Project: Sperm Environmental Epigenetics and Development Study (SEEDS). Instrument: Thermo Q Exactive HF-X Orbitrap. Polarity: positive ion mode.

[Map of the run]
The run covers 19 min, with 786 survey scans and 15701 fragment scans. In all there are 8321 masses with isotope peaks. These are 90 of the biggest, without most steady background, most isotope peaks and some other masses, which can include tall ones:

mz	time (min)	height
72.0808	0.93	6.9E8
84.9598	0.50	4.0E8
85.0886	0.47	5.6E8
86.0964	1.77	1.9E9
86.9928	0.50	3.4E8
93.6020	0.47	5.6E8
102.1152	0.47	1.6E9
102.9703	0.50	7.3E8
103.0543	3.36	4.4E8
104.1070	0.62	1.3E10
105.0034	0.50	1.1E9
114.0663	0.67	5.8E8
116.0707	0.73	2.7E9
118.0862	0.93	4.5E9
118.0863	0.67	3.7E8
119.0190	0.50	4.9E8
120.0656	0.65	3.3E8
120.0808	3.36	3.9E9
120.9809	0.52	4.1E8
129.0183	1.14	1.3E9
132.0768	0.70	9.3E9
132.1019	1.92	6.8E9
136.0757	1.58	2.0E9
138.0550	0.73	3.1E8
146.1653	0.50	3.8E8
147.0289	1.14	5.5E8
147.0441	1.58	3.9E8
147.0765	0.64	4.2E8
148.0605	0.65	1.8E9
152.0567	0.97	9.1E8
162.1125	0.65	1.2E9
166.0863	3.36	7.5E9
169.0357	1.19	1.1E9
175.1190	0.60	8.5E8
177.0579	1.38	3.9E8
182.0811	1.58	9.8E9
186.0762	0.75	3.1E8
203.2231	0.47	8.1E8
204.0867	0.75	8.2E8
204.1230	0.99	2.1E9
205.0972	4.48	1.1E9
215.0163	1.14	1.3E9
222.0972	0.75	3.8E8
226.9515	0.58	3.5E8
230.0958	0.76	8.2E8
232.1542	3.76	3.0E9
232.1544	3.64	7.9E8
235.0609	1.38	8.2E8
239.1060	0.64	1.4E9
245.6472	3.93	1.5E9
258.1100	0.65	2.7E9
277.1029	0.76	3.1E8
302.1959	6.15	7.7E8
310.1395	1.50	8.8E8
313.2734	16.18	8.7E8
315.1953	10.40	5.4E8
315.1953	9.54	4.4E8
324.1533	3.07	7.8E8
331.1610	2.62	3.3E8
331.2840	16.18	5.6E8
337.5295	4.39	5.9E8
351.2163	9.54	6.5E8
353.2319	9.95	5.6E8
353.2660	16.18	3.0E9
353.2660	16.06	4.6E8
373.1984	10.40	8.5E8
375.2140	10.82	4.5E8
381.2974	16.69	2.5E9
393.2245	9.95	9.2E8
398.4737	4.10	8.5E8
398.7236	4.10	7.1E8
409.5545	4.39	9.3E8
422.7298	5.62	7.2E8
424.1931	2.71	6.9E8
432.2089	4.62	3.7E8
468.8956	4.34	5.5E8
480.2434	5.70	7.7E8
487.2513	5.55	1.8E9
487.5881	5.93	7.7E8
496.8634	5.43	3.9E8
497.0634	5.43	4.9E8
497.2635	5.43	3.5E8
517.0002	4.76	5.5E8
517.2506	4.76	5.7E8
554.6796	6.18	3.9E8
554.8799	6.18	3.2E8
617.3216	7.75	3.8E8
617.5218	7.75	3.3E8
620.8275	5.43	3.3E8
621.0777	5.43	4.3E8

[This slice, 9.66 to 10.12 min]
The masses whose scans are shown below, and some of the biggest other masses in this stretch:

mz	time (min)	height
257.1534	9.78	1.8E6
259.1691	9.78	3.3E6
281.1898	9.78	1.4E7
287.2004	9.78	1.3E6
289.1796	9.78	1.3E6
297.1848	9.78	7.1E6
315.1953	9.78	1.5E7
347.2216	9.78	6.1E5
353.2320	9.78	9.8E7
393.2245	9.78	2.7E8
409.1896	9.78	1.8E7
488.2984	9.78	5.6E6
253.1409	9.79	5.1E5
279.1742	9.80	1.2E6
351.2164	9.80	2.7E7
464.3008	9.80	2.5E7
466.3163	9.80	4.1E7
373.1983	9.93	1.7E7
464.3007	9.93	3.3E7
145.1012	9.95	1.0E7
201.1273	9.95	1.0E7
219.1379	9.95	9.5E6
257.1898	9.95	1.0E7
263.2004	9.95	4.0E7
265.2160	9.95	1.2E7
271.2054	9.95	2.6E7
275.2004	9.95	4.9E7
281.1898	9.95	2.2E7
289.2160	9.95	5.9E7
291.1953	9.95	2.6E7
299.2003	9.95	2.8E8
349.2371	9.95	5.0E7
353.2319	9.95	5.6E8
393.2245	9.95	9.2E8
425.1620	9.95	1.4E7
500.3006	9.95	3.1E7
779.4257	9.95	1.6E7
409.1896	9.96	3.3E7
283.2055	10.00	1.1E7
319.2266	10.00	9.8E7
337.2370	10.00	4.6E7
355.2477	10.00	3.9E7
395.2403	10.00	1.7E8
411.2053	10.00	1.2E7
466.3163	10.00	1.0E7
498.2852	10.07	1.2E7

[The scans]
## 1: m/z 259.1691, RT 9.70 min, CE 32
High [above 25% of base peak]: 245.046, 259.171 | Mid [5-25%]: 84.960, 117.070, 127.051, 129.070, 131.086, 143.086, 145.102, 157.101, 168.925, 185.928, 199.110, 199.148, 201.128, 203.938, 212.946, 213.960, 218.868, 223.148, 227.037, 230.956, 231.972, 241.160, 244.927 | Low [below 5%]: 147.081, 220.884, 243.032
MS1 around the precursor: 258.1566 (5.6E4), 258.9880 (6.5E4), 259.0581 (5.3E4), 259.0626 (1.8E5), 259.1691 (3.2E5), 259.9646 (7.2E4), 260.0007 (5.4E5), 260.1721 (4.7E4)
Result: By mass alone: 157.101 C12H13+, 143.086 C11H11+, 131.086 C10H11+, 129.070 C10H9+, 117.070 C9H9+. No confident formula. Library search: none. The spectrum may be mixed.

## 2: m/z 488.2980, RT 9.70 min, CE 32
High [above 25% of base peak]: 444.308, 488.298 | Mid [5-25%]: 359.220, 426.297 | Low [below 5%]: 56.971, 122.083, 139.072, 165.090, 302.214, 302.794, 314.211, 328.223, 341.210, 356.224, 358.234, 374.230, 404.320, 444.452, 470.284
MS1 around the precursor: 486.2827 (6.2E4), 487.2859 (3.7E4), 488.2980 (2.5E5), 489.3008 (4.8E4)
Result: Likely formula C26H43NO6 ([M+Na]+, ion C26H43NNaO6+). Confidence 0.86.
Peak formulas, by exact mass: 488.298 C26H43NNaO6+ (precursor); 444.308 C25H43NNaO4+ (CO2 lost); 426.297 C25H41NNaO3+ (CH2O3 lost); 374.230 C20H33NNaO4+ (C6H10O2 lost); 359.220 C20H32NaO4+ (C6H11NO2 lost); 314.211 C20H28NO2+; 165.090 C8H14NaO2+

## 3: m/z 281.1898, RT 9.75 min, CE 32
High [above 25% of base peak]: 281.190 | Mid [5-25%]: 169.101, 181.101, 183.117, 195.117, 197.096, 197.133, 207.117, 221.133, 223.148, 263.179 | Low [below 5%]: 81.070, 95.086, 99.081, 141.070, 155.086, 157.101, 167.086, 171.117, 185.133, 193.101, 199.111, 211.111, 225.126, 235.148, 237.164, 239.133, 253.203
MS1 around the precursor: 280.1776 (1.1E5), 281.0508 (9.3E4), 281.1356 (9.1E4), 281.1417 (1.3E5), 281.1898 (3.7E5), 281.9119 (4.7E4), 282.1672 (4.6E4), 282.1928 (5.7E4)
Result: The ion is C20H25O+. Confidence 0.99.
Peak formulas, by exact mass: 281.190 C20H25O+ (precursor); 263.179 C20H23+ (H2O lost); 237.164 C18H21+ (C2H4O lost); 235.148 C18H19+ (C2H6O lost); 223.148 C17H19+ (C3H6O lost); 221.133 C17H17+ (C3H8O lost); 211.111 C15H15O+ (C5H10 lost); 207.117 C16H15+ (C4H10O lost); 199.111 C14H15O+ (C6H10 lost); 197.133 C15H17+ (C5H8O lost); 197.096 C14H13O+ (C6H12 lost); 195.117 C15H15+ (C5H10O lost); 193.101 C15H13+ (C5H12O lost); 185.133 C14H17+ (C6H8O lost); 183.117 C14H15+ (C6H10O lost); 181.101 C14H13+ (C6H12O lost); 171.117 C13H15+ (C7H10O lost); 169.101 C13H13+ (C7H12O lost); 167.086 C13H11+ (C7H14O lost); 157.101 C12H13+ (C8H12O lost); 155.086 C12H11+ (C8H14O lost); 141.070 C11H9+ (C9H16O lost); 99.081 C6H11O+ (C14H14 lost); 95.086 C7H11+ (C13H14O lost); 81.070 C6H9+

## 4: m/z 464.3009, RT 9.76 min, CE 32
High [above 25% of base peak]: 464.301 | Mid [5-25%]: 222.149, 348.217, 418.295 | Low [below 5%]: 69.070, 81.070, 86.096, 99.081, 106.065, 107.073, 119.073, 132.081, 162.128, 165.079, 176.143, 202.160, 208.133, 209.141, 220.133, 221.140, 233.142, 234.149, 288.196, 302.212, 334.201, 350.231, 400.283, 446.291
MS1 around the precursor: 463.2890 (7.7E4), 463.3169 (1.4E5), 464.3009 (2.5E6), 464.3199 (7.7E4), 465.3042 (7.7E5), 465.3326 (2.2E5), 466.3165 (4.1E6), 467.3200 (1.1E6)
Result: The ion is C26H42NO6+. Confidence 0.97.
Peak formulas, by exact mass: 464.301 C26H42NO6+ (precursor); 446.291 C26H40NO5+ (H2O lost); 418.295 C25H40NO4+ (CH2O2 lost); 348.217 C20H30NO4+ (C6H12O2 lost); 334.201 C19H28NO4+ (C7H14O2 lost); 302.212 C19H28NO2+ (C7H14O4 lost); 288.196 C18H26NO2+ (C8H16O4 lost); 234.149 C14H20NO2+; 222.149 C13H20NO2+; 220.133 C13H18NO2+; 208.133 C12H18NO2+; 202.160 C14H20N+; 176.143 C12H18N+; 165.079 C9H11NO2+•; 162.128 C11H16N+; 132.081 C9H10N+; 119.073 C8H9N+•; 107.073 C7H9N+•; 106.065 C7H8N+; 99.081 C6H11O+; 86.096 C5H12N+; 81.070 C6H9+; 69.070 C5H9+

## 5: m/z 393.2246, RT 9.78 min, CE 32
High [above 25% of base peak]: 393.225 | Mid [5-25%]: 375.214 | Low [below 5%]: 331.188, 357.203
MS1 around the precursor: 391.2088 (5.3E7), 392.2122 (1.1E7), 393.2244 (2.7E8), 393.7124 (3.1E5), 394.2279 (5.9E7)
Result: The ion is C20H34NaO6+. Confidence 0.92.
Peak formulas, by exact mass: 393.225 C20H34NaO6+ (precursor); 375.214 C20H32NaO5+ (H2O lost); 331.188 C18H28NaO4+ (C2H6O2 lost)
Ranked candidates for C20H34O6 [M+Na]+: 6-keto-PGF1a, CCCCCC(O)C=CC1C(O)CC(O)C1CC(=O)CCCCC(=O)O, p=0.31; CC1(O)CC23CC1CCC2C(C)(O)C1CC(O)C(C)(C)C1(O)C(O)C3O, p=0.06; grayanotoxin III, CC1(O)CC23CC(O)C4(O)C(CC(O)C4(C)C)C(C)(O)C2CCC1C3O, p=0.05; not listed, p=0.58

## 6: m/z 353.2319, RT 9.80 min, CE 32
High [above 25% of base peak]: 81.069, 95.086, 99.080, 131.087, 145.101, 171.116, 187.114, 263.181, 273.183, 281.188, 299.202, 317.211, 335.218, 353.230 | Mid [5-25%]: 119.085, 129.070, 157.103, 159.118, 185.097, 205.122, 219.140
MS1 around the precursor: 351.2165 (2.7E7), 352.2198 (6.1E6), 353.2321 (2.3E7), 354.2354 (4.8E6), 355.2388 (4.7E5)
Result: The ion is C20H33O5+. Confidence 1.00.
Peak formulas, by exact mass: 353.230 C20H33O5+ (precursor); 317.211 C20H29O3+ (2 H2O lost); 205.122 C13H17O2+ (C7H16O3 lost); 185.097 C13H13O+; 171.116 C13H15+; 145.101 C11H13+; 129.070 C10H9+; 119.085 C9H11+; 99.080 C6H11O+; 95.086 C7H11+; 81.069 C6H9+
Ranked candidates: 15-keto Prostaglandin E1, CCCCCC(=O)C=CC1C(O)CC(=O)C1CCCCCCC(=O)O as [M+H]+, p=0.13; CC(O)CCCC(O)C=CC1C=CC(=O)C1CCCCCCC(=O)O as [M+H]+, p=0.12; 20-hydroxy prostaglandin A1, O=C(O)CCCCCCC1C(=O)C=CC1C=CC(O)CCCCCO as [M+H]+, p=0.06; 19R-Hydroxy-PGE1, CC(O)CCCC(O)C=CC1C(O)CC(=O)C1CCCCCCC(=O)O as [M+H-H2O]+, p=0.05; CCCCCC(=O)C=CC1CC(O)C(=O)C1CCCCCCC(=O)O as [M+H]+, p=0.05; not listed, p=0.59

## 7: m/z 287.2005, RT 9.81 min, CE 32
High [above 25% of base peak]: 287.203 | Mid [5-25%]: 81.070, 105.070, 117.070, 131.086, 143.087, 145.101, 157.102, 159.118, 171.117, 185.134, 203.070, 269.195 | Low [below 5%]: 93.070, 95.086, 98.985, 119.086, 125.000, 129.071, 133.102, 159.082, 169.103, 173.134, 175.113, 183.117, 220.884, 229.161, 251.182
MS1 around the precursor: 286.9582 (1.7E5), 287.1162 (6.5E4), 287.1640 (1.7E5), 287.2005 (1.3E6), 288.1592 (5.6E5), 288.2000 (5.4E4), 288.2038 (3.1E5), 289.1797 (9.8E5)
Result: By mass alone: 171.117 C13H15+, 145.101 C11H13+, 133.102 C10H13+, 131.086 C10H11+, 119.086 C9H11+, 117.070 C9H9+, 105.070 C8H9+, 95.086 C7H11+, 93.070 C7H9+, 81.070 C6H9+. No confident formula. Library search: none.

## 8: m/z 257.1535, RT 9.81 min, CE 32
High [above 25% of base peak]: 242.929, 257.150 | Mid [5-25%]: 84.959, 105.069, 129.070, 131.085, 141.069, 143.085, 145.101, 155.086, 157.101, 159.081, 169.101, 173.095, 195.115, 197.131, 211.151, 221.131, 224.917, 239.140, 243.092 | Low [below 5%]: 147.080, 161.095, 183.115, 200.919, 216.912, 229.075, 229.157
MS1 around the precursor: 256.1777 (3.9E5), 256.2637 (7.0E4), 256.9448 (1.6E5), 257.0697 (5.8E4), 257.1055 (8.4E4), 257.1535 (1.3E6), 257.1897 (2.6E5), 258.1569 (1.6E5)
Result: By mass alone: 169.101 C13H13+, 157.101 C12H13+, 155.086 C12H11+, 145.101 C11H13+, 143.085 C11H11+, 131.085 C10H11+, 129.070 C10H9+, 105.069 C8H9+. No confident formula. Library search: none.

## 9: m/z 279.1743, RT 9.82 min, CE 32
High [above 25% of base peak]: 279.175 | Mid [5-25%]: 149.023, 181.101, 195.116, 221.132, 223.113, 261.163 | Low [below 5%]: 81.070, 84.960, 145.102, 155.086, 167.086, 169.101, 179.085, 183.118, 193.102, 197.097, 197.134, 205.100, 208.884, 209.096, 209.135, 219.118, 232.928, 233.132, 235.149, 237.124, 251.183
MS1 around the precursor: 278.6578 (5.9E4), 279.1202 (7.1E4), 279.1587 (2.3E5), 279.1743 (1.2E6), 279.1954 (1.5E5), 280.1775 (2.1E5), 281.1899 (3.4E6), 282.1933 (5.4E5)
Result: The ion is C20H23O+. Confidence 0.97.
Peak formulas, by exact mass: 279.175 C20H23O+ (precursor); 235.149 C18H19+ (C2H4O lost); 233.132 C18H17+ (C2H6O lost); 223.113 C16H15O+ (C4H8 lost); 221.132 C17H17+ (C3H6O lost); 219.118 C17H15+ (C3H8O lost); 209.096 C15H13O+ (C5H10 lost); 195.116 C15H15+ (C5H8O lost); 183.118 C14H15+ (C6H8O lost); 181.101 C14H13+ (C6H10O lost); 179.085 C14H11+ (C6H12O lost); 169.101 C13H13+ (C7H10O lost); 167.086 C13H11+ (C7H12O lost); 155.086 C12H11+ (C8H12O lost); 145.102 C11H13+ (C9H10O lost); 81.070 C6H9+ (C14H14O lost)

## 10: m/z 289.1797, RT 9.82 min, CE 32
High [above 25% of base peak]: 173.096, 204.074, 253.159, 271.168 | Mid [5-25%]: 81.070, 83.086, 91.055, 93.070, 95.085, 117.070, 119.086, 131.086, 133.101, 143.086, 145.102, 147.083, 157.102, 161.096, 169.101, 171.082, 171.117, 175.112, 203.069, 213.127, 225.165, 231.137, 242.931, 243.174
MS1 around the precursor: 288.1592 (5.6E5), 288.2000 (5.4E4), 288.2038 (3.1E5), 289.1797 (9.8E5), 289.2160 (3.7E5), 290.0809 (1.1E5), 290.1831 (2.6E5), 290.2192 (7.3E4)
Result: Neutral losses: 2 H2O to 253.159, CH2O2 to 243.174. By mass alone: 171.117 C13H15+, 169.101 C13H13+, 145.102 C11H13+, 143.086 C11H11+, 133.101 C10H13+, 131.086 C10H11+, 117.070 C9H9+, 95.085 C7H11+, 93.070 C7H9+, 91.055 C7H7+, 83.086 C6H11+, 81.070 C6H9+. No confident formula. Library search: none.

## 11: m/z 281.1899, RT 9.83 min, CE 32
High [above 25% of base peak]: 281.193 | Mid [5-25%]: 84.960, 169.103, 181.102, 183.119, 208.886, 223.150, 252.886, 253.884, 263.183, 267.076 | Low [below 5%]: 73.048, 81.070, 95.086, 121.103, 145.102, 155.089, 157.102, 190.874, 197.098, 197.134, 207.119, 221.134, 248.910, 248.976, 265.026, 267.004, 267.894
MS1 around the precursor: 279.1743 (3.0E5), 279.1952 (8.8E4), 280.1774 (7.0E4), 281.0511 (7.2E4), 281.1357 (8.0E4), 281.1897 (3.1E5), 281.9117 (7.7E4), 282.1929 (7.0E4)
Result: By mass alone: 95.086 C7H11+, 81.070 C6H9+. No confident formula. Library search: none.

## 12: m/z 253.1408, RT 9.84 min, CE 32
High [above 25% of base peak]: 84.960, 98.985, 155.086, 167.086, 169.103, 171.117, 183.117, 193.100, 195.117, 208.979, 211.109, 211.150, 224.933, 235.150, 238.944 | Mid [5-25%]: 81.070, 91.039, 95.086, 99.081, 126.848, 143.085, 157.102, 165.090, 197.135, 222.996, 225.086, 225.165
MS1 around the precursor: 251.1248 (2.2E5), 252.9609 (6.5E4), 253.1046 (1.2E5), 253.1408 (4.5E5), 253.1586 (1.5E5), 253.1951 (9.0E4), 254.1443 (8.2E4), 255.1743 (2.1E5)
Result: Likely inorganic or metal-containing ion. A better scan would help confirm this. Confidence 0.78.

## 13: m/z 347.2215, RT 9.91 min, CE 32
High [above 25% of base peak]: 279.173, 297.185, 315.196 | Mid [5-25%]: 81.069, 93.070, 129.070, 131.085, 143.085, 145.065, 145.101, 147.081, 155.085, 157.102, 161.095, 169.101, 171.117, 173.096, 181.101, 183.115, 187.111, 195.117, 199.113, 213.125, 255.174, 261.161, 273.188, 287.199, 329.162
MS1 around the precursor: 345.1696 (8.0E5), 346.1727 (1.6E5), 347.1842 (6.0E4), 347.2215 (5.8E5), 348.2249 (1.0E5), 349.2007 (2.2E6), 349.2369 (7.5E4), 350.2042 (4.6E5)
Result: The ion is C21H31O4+. Confidence 1.00.
Peak formulas, by exact mass: 315.196 C20H27O3+ (CH4O lost); 297.185 C20H25O2+; 255.174 C18H23O+ (C3H8O3 lost); 199.113 C14H15O+ (C7H16O3 lost); 187.111 C13H15O+ (C8H16O3 lost); 181.101 C14H13+; 173.096 C12H13O+ (C9H18O3 lost); 171.117 C13H15+ (C8H16O4 lost); 169.101 C13H13+ (C8H18O4 lost); 157.102 C12H13+ (C9H18O4 lost); 155.085 C12H11+ (C9H20O4 lost); 147.081 C10H11O+; 145.101 C11H13+; 145.065 C10H9O+; 143.085 C11H11+; 131.085 C10H11+; 129.070 C10H9+; 93.070 C7H9+; 81.069 C6H9+

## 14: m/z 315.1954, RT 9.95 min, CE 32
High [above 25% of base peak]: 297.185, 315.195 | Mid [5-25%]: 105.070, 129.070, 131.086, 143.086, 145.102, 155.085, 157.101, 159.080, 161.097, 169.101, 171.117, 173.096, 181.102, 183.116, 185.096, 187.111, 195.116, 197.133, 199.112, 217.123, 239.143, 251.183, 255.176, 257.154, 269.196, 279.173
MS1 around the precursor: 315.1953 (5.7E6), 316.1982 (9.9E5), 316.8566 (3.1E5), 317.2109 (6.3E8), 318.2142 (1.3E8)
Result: The ion is C20H27O3+. Confidence 1.00.
Peak formulas, by exact mass: 315.195 C20H27O3+ (precursor); 297.185 C20H25O2+ (H2O lost); 279.173 C20H23O+ (2 H2O lost); 257.154 C17H21O2+ (C3H6O lost); 239.143 C17H19O+ (C3H8O2 lost); 217.123 C14H17O2+ (C6H10O lost); 199.112 C14H15O+ (C6H12O2 lost); 197.133 C15H17+ (C5H10O3 lost); 195.116 C15H15+ (C5H12O3 lost); 187.111 C13H15O+ (C7H12O2 lost); 185.096 C13H13O+ (C7H14O2 lost); 183.116 C14H15+ (C6H12O3 lost); 181.102 C14H13+ (C6H14O3 lost); 173.096 C12H13O+ (C8H14O2 lost); 171.117 C13H15+ (C7H12O3 lost); 169.101 C13H13+ (C7H14O3 lost); 161.097 C11H13O+ (C9H14O2 lost); 159.080 C11H11O+ (C9H16O2 lost); 157.101 C12H13+ (C8H14O3 lost); 155.085 C12H11+ (C8H16O3 lost); 145.102 C11H13+ (C9H14O3 lost); 143.086 C11H11+ (C9H16O3 lost); 131.086 C10H11+ (C10H16O3 lost); 129.070 C10H9+ (C10H18O3 lost); 105.070 C8H9+

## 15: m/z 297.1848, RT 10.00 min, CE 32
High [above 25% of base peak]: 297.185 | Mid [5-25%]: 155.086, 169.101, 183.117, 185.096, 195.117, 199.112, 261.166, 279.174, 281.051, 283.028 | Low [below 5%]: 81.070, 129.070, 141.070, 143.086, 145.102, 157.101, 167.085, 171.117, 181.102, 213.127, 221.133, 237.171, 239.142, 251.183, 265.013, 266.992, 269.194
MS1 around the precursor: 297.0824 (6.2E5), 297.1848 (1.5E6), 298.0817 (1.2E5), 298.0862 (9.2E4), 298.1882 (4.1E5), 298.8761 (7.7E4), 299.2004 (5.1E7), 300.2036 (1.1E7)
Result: Appears at about the same time as scan 14, and the two masses fit one molecule, C20H26O3, as [M+H]+ there and [M+H-H2O]+ here. So this ion is probably C20H25O2+.
Peak formulas, by exact mass: 297.185 C20H25O2+ (precursor); 279.174 C20H23O+ (H2O lost); 221.133 C17H17+ (C3H8O2 lost); 213.127 C15H17O+ (C5H8O lost); 199.112 C14H15O+ (C6H10O lost); 195.117 C15H15+ (C5H10O2 lost); 185.096 C13H13O+ (C7H12O lost); 183.117 C14H15+ (C6H10O2 lost); 181.102 C14H13+ (C6H12O2 lost); 171.117 C13H15+ (C7H10O2 lost); 169.101 C13H13+ (C7H12O2 lost); 167.085 C13H11+ (C7H14O2 lost); 157.101 C12H13+ (C8H12O2 lost); 155.086 C12H11+ (C8H14O2 lost); 145.102 C11H13+ (C9H12O2 lost); 143.086 C11H11+ (C9H14O2 lost); 141.070 C11H9+ (C9H16O2 lost); 129.070 C10H9+ (C10H16O2 lost); 81.070 C6H9+

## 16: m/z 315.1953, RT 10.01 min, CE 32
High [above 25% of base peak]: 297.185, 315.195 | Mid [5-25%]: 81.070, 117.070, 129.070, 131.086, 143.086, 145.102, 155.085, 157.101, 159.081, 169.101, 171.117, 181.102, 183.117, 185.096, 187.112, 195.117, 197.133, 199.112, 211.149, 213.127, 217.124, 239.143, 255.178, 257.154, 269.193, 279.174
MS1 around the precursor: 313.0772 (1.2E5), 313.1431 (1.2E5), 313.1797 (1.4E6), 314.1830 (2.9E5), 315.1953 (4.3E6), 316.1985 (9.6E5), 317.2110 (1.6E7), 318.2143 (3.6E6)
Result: The ion is C20H27O3+. Confidence 1.00.
Peak formulas, by exact mass: 315.195 C20H27O3+ (precursor); 297.185 C20H25O2+ (H2O lost); 279.174 C20H23O+ (2 H2O lost); 257.154 C17H21O2+ (C3H6O lost); 239.143 C17H19O+ (C3H8O2 lost); 213.127 C15H17O+ (C5H10O2 lost); 211.149 C16H19+ (C4H8O3 lost); 199.112 C14H15O+ (C6H12O2 lost); 197.133 C15H17+ (C5H10O3 lost); 195.117 C15H15+ (C5H12O3 lost); 187.112 C13H15O+ (C7H12O2 lost); 185.096 C13H13O+ (C7H14O2 lost); 183.117 C14H15+ (C6H12O3 lost); 181.102 C14H13+ (C6H14O3 lost); 171.117 C13H15+ (C7H12O3 lost); 169.101 C13H13+ (C7H14O3 lost); 159.081 C11H11O+ (C9H16O2 lost); 157.101 C12H13+ (C8H14O3 lost); 155.085 C12H11+ (C8H16O3 lost); 145.102 C11H13+ (C9H14O3 lost); 143.086 C11H11+ (C9H16O3 lost); 131.086 C10H11+ (C10H16O3 lost); 129.070 C10H9+ (C10H18O3 lost); 117.070 C9H9+ (C11H18O3 lost); 81.070 C6H9+

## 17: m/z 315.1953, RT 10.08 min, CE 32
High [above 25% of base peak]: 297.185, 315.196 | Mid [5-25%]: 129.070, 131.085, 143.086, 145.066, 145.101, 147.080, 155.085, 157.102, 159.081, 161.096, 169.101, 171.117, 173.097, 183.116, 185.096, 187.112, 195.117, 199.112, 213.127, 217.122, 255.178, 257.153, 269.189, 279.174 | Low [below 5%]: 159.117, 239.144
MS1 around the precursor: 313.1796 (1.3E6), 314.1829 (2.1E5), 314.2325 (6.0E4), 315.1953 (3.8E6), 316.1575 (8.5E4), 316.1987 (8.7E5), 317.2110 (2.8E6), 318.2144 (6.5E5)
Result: The ion is C20H27O3+. Confidence 1.00.
Peak formulas, by exact mass: 315.196 C20H27O3+ (precursor); 297.185 C20H25O2+ (H2O lost); 279.174 C20H23O+ (2 H2O lost); 257.153 C17H21O2+ (C3H6O lost); 239.144 C17H19O+ (C3H8O2 lost); 217.122 C14H17O2+ (C6H10O lost); 213.127 C15H17O+ (C5H10O2 lost); 199.112 C14H15O+ (C6H12O2 lost); 195.117 C15H15+ (C5H12O3 lost); 187.112 C13H15O+ (C7H12O2 lost); 185.096 C13H13O+ (C7H14O2 lost); 183.116 C14H15+ (C6H12O3 lost); 173.097 C12H13O+ (C8H14O2 lost); 171.117 C13H15+ (C7H12O3 lost); 169.101 C13H13+ (C7H14O3 lost); 161.096 C11H13O+ (C9H14O2 lost); 159.117 C12H15+ (C8H12O3 lost); 159.081 C11H11O+ (C9H16O2 lost); 157.102 C12H13+ (C8H14O3 lost); 155.085 C12H11+ (C8H16O3 lost); 147.080 C10H11O+ (C10H16O2 lost); 145.101 C11H13+ (C9H14O3 lost); 145.066 C10H9O+ (C10H18O2 lost); 143.086 C11H11+ (C9H16O3 lost); 131.085 C10H11+ (C10H16O3 lost); 129.070 C10H9+ (C10H18O3 lost)

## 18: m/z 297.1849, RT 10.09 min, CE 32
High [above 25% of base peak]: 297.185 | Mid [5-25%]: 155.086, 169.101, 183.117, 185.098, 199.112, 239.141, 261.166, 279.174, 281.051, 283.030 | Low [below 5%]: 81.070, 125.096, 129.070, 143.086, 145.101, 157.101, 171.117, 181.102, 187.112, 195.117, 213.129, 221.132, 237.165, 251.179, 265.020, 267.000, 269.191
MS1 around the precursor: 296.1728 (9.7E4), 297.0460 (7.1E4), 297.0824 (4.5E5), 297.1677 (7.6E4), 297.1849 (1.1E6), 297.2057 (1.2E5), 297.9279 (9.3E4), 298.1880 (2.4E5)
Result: Appears at about the same time as scan 14, and the two masses fit one molecule, C20H26O3, as [M+H]+ there and [M+H-H2O]+ here. The ion is then C20H25O2+.
Peak formulas, by exact mass: 297.185 C20H25O2+ (precursor); 279.174 C20H23O+ (H2O lost); 269.191 C19H25O+ (CO lost); 251.179 C19H23+ (CH2O2 lost); 237.165 C18H21+ (C2H4O2 lost); 221.132 C17H17+ (C3H8O2 lost); 199.112 C14H15O+ (C6H10O lost); 195.117 C15H15+ (C5H10O2 lost); 187.112 C13H15O+ (C7H10O lost); 183.117 C14H15+ (C6H10O2 lost); 181.102 C14H13+ (C6H12O2 lost); 171.117 C13H15+ (C7H10O2 lost); 169.101 C13H13+ (C7H12O2 lost); 157.101 C12H13+ (C8H12O2 lost); 155.086 C12H11+ (C8H14O2 lost); 145.101 C11H13+ (C9H12O2 lost); 143.086 C11H11+ (C9H14O2 lost); 129.070 C10H9+ (C10H16O2 lost); 125.096 C8H13O+ (C12H12O lost); 81.070 C6H9+

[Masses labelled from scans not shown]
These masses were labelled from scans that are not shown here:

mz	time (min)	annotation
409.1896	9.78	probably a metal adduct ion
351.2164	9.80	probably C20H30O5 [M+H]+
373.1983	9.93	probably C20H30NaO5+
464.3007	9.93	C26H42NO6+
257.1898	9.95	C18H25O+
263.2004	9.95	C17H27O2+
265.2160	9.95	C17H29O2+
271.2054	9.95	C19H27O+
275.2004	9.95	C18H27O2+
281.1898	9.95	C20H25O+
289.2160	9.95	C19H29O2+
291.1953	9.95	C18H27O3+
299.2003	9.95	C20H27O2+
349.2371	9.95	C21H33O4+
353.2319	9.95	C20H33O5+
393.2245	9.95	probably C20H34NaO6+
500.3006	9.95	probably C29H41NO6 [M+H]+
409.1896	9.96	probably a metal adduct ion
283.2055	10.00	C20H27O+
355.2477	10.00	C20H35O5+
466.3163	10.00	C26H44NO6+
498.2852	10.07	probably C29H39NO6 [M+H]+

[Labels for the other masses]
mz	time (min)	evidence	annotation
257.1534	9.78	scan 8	unlabelled
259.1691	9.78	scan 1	unlabelled
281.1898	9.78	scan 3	C20H25O+
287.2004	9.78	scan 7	unlabelled
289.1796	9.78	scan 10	unlabelled
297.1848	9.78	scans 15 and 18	C20H25O2+
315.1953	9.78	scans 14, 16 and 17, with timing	probably [M+H-2H2O]+ of the molecule that gives 351.2164 (C20H30O5)
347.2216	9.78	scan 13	C21H31O4+
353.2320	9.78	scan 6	C20H33O5+
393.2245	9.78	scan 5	C20H34NaO6+
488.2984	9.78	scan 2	probably C26H43NO6 [M+Na]+
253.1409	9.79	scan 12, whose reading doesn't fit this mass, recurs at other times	unlabelled (perhaps background, or a peak's tail)
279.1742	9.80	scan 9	C20H23O+
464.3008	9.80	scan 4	C26H42NO6+
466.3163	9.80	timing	probably [M+H]+ of the molecule that gives 488.2984 (C26H43NO6)
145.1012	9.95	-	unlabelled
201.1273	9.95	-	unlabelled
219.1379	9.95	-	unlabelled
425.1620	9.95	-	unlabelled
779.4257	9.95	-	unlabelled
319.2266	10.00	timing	probably [M+H-2H2O]+ of the molecule that gives 355.2477 (C20H34O5)
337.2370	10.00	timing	probably [M+H-H2O]+ of the molecule that gives 355.2477 (C20H34O5)
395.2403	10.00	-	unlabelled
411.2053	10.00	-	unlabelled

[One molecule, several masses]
- At 9.78 min, 2 masses probably come from one molecule, C26H43NO6: 488.2984 [M+Na]+ and 466.3163 [M+H]+.
- At 9.80 min, 2 masses probably come from one molecule, C20H30O5: 351.2164 [M+H]+ and 315.1953 [M+H-2H2O]+.
- At 10.00 min, 3 masses probably come from one molecule, C20H34O5: 355.2477 [M+H]+, 337.2370 [M+H-H2O]+ and 319.2266 [M+H-2H2O]+.